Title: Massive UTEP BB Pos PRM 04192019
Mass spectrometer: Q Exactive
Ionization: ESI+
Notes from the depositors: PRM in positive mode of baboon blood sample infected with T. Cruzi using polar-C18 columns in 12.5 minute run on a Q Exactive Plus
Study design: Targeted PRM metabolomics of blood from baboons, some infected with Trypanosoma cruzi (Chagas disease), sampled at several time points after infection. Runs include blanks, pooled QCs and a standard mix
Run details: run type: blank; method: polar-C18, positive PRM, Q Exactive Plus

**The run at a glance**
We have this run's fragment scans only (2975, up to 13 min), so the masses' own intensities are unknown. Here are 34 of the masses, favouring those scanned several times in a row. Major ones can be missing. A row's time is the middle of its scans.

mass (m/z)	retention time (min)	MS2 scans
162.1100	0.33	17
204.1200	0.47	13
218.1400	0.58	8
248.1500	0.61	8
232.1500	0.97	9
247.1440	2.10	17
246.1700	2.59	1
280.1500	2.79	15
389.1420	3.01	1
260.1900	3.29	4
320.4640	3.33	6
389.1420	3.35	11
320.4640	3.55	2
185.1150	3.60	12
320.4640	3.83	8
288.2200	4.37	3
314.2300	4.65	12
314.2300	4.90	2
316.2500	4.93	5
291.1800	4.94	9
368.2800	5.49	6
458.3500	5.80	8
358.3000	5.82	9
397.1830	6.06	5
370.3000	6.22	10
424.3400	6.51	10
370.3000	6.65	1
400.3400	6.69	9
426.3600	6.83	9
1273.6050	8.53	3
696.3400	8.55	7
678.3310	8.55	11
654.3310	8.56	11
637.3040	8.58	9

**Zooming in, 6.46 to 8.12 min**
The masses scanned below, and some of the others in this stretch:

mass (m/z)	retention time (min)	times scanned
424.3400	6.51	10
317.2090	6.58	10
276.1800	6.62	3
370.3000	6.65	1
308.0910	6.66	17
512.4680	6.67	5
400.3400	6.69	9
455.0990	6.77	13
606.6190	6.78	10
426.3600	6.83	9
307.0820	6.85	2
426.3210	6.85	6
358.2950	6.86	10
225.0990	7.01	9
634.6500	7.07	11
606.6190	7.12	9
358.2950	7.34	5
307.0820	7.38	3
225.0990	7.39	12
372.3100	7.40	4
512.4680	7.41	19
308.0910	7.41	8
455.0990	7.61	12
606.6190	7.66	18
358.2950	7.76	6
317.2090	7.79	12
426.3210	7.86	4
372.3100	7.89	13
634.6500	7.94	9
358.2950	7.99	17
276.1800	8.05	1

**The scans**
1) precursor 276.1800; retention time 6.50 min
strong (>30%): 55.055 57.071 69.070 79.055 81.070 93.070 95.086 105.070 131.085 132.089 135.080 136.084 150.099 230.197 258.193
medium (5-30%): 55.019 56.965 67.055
Ion formula probably C13H26NO5+. This scan alone may not settle the call. (p = 0.80)

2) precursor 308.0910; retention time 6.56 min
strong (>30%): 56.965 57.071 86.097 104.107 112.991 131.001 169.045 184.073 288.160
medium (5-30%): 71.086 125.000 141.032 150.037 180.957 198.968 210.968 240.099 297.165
Low-mass fragments fit 104.107 C5H14NO+, 86.097 C5H12N+, 71.086 C5H11+, 57.071 C4H9+. Possible markers: 104.107 (choline). No formula scored well. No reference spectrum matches.

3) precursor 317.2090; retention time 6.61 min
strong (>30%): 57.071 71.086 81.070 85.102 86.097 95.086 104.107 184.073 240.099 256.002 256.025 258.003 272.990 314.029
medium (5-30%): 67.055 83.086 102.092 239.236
Low-mass fragments fit 104.107 C5H14NO+, 95.086 C7H11+, 86.097 C5H12N+, 71.086 C5H11+, 57.071 C4H9+. Possible markers: 104.107 (choline). No formula scored well. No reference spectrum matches.

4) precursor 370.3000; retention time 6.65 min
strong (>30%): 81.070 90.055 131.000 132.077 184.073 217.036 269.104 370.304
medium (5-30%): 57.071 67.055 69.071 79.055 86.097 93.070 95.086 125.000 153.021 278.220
Low-mass fragments fit 95.086 C7H11+, 90.055 C3H8NO2+, 81.070 C6H9+, 79.055 C6H7+, 67.055 C5H7+. No formula scored well. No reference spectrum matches.

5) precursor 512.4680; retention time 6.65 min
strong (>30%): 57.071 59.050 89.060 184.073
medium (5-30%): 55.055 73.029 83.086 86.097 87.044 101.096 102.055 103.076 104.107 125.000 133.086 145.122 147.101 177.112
Low-mass fragments fit 89.060 C4H9O2+, 87.044 C4H7O2+, 86.097 C5H12N+, 59.050 C3H7O+, 57.071 C4H9+. Possible markers: 89.060 (polyethylene glycol unit). No formula scored well. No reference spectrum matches.

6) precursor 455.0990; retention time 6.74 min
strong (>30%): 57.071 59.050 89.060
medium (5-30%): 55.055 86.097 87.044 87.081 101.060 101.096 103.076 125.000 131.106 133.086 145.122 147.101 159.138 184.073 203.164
Low-mass fragments fit 89.060 C4H9O2+, 87.044 C4H7O2+, 59.050 C3H7O+, 57.071 C4H9+, 55.055 C4H7+. Possible markers: 89.060 (polyethylene glycol unit). No formula scored well. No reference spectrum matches.

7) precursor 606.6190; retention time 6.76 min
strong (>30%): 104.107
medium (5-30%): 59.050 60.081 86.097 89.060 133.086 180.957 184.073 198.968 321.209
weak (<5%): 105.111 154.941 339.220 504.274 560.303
Low-mass fragments fit 104.107 C5H14NO+, 89.060 C4H9O2+, 86.097 C5H12N+, 60.081 C3H10N+, 59.050 C3H7O+. Possible markers: 104.107 (choline). Tentative formulas, best first: C40H80NO2+ 0.47. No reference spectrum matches.

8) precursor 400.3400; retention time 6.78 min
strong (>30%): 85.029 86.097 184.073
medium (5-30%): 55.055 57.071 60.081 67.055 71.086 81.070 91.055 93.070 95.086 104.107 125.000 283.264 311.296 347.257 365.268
Low-mass fragments fit 91.055 C7H7+, 86.097 C5H12N+, 85.029 C4H5O2+, 81.070 C6H9+, 67.055 C5H7+. Possible markers: 85.029 (the acylcarnitine marker). No formula scored well. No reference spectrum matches.

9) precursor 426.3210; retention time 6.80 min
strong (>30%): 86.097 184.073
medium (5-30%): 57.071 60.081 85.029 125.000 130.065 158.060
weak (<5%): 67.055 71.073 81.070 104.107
Low-mass fragments fit 86.097 C5H12N+, 85.029 C4H5O2+, 60.081 C3H10N+, 57.071 C4H9+. Possible markers: 85.029 (the acylcarnitine marker). No formula scored well. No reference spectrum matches.

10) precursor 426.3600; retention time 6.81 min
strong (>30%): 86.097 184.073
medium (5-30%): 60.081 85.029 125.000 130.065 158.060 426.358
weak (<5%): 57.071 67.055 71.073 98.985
Low-mass fragments fit 86.097 C5H12N+, 85.029 C4H5O2+, 60.081 C3H10N+. Possible markers: 85.029 (the acylcarnitine marker). No formula scored well. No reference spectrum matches.

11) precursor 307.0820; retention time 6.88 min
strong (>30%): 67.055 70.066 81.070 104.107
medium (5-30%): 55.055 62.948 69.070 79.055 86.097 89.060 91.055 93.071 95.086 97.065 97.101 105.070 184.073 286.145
Ion formula probably C16H11N4O3+. This spectrum alone may not be enough to confirm it.

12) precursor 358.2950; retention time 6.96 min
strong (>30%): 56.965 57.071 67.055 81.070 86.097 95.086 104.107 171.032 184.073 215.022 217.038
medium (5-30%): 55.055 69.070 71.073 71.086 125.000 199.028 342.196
Low-mass fragments fit 95.086 C7H11+, 86.097 C5H12N+, 81.070 C6H9+, 67.055 C5H7+, 57.071 C4H9+. No formula scored well. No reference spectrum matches.

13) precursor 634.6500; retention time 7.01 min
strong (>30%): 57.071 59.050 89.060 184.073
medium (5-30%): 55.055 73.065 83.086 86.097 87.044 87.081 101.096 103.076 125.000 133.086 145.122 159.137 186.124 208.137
Low-mass fragments fit 89.060 C4H9O2+, 86.097 C5H12N+, 59.050 C3H7O+, 57.071 C4H9+, 55.055 C4H7+. Possible markers: 89.060 (polyethylene glycol unit). No formula scored well. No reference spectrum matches.

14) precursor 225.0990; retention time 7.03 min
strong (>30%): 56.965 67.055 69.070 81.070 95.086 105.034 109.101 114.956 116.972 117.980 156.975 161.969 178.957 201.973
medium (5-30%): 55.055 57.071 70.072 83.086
Likely inorganic or metal-containing ion. This scan alone may not settle the call. (p = 0.78)

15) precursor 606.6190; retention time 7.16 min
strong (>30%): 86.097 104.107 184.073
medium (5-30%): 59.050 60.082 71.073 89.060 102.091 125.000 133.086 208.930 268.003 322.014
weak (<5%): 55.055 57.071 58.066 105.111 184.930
Low-mass fragments fit 104.107 C5H14NO+, 89.060 C4H9O2+, 86.097 C5H12N+, 60.082 C3H10N+, 59.050 C3H7O+. Possible markers: 104.107 (choline), 89.060 (polyethylene glycol unit). No formula scored well. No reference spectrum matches.

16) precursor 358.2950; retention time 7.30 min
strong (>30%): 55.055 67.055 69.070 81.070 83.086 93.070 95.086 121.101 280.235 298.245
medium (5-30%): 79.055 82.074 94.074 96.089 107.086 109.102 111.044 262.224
The ion is C20H40NO4+. (p = 0.95) Class: Carboxylic acids and derivatives. This scan alone may not settle the call.

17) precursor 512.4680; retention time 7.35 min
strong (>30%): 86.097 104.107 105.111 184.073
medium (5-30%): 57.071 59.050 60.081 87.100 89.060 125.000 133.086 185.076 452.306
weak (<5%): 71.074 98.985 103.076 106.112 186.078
Low-mass fragments fit 104.107 C5H14NO+, 89.060 C4H9O2+, 86.097 C5H12N+, 60.081 C3H10N+, 59.050 C3H7O+. Possible markers: 104.107 (choline), 89.060 (polyethylene glycol unit). No formula scored well. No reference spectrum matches.

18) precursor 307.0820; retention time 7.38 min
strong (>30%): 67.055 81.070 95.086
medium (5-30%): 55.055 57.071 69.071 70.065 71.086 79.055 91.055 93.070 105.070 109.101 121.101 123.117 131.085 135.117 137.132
Low-mass fragments fit 95.086 C7H11+, 81.070 C6H9+, 69.071 C5H9+, 67.055 C5H7+, 55.055 C4H7+. No formula scored well. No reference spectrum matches.

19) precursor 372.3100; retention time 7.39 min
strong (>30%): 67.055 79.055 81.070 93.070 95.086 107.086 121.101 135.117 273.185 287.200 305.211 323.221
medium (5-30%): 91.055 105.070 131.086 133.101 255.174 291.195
Ion formula probably C21H42NO4+. This scan alone may not settle the call. (p = 0.86)

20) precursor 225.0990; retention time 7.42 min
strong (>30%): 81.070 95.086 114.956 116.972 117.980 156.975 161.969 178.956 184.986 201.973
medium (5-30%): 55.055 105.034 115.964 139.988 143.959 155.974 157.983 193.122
Likely inorganic or metal-containing ion. This scan alone may not settle the call. (p = 0.78)

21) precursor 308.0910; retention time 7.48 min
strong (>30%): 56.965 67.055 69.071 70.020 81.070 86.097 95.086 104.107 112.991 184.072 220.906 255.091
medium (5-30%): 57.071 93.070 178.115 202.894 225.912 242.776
Low-mass fragments fit 104.107 C5H14NO+, 86.097 C5H12N+, 81.070 C6H9+, 69.071 C5H9+, 67.055 C5H7+. Possible markers: 104.107 (choline). No formula scored well. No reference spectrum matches.

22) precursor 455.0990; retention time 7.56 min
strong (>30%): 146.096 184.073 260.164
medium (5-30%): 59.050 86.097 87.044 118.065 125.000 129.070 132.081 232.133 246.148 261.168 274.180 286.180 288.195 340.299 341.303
Low-mass fragments fit 87.044 C4H7O2+, 86.097 C5H12N+, 59.050 C3H7O+. No formula scored well. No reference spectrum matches.

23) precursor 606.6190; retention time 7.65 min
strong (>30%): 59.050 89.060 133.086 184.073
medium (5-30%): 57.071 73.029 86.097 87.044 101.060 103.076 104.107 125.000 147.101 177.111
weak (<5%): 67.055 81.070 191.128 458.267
Low-mass fragments fit 89.060 C4H9O2+, 87.044 C4H7O2+, 86.097 C5H12N+, 73.029 C3H5O2+, 59.050 C3H7O+. Possible markers: 89.060 (polyethylene glycol unit). No formula scored well. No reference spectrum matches.

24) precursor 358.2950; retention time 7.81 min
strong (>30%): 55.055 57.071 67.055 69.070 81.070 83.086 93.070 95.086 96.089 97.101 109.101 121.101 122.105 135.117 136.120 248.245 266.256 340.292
The ion is C20H40NO4+. This scan alone may not settle the call. (p = 0.91)

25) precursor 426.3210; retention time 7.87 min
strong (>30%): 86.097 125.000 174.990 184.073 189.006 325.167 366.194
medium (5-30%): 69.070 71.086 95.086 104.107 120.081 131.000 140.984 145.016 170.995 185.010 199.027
Low-mass fragments fit 104.107 C5H14NO+, 95.086 C7H11+, 86.097 C5H12N+, 71.086 C5H11+, 69.070 C5H9+. No formula scored well. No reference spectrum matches.

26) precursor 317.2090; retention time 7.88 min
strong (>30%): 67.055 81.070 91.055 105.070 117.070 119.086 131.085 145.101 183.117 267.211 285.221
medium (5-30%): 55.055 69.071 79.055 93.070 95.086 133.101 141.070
Ion formula probably C20H29O3+. (p = 0.81)

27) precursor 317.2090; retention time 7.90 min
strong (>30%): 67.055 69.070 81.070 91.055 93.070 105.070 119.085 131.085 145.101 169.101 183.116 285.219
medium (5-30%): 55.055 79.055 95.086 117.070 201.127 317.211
Ion formula probably C20H29O3+. (p = 0.81)

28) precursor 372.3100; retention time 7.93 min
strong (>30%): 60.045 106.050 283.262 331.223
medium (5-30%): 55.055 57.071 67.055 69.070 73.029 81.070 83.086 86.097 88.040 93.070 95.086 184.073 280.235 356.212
The ion is C21H42NO4+. (p = 1.00) Class: Carboxylic acids and derivatives.

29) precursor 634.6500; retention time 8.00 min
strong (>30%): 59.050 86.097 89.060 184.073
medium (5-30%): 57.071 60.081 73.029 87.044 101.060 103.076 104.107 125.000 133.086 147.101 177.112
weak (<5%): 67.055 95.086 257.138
Low-mass fragments fit 89.060 C4H9O2+, 87.044 C4H7O2+, 86.097 C5H12N+, 73.029 C3H5O2+, 59.050 C3H7O+. Possible markers: 89.060 (polyethylene glycol unit). No formula scored well. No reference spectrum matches.

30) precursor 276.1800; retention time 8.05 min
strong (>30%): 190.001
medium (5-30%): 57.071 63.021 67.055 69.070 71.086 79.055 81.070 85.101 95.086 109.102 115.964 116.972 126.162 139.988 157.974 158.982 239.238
Ion formula probably C13H26NO5+. This scan alone may not settle the call. Much of the strong signal is not assigned to this ion.

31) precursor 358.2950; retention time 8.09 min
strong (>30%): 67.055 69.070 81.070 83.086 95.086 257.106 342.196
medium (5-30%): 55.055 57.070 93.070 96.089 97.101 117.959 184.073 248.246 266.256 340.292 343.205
The ion is C20H40NO4+. This scan alone may not settle the call.

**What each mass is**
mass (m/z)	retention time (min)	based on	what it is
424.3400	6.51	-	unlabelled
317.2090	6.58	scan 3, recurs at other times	unlabelled (perhaps background, or a peak's tail)
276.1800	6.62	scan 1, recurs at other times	tentatively C13H26NO5+ (perhaps background, or a peak's tail)
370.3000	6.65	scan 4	unlabelled
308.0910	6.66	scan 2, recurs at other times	unlabelled (perhaps background, or a peak's tail)
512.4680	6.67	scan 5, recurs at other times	unlabelled (perhaps background, or a peak's tail)
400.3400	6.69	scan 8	unlabelled
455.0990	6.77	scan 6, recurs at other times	unlabelled (perhaps background, or a peak's tail)
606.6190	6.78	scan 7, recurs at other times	unlabelled (perhaps background, or a peak's tail)
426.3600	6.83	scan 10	unlabelled
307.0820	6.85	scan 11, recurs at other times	tentatively C16H11N4O3+ (perhaps background, or a peak's tail)
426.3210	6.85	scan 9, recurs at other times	unlabelled (perhaps background, or a peak's tail)
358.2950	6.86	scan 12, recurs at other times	unlabelled (perhaps background, or a peak's tail)
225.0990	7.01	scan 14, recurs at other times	probably an inorganic or metal-containing ion (perhaps background, or a peak's tail)
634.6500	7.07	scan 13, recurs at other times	unlabelled (perhaps background, or a peak's tail)
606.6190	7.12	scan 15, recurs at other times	unlabelled (perhaps background, or a peak's tail)
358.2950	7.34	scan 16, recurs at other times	probably C20H40NO4+ (perhaps background, or a peak's tail)
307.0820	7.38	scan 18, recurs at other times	unlabelled (perhaps background, or a peak's tail)
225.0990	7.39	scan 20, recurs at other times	probably an inorganic or metal-containing ion (perhaps background, or a peak's tail)
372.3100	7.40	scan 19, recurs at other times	tentatively C21H42NO4+ (perhaps background, or a peak's tail)
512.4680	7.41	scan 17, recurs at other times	unlabelled (perhaps background, or a peak's tail)
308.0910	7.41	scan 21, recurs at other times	unlabelled (perhaps background, or a peak's tail)
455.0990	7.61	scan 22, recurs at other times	unlabelled (perhaps background, or a peak's tail)
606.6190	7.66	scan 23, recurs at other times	unlabelled (perhaps background, or a peak's tail)
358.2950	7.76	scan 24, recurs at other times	probably C20H40NO4+ (perhaps background, or a peak's tail)
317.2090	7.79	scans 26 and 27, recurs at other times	tentatively C20H29O3+ (perhaps background, or a peak's tail)
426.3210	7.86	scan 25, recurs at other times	unlabelled (perhaps background, or a peak's tail)
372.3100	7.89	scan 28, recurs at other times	C21H42NO4+ (perhaps background, or a peak's tail)
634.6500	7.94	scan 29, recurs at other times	unlabelled (perhaps background, or a peak's tail)
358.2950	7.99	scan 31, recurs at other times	probably C20H40NO4+ (perhaps background, or a peak's tail)
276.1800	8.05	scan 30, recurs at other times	tentatively C13H26NO5+ (the spectrum may be mixed) (perhaps background, or a peak's tail)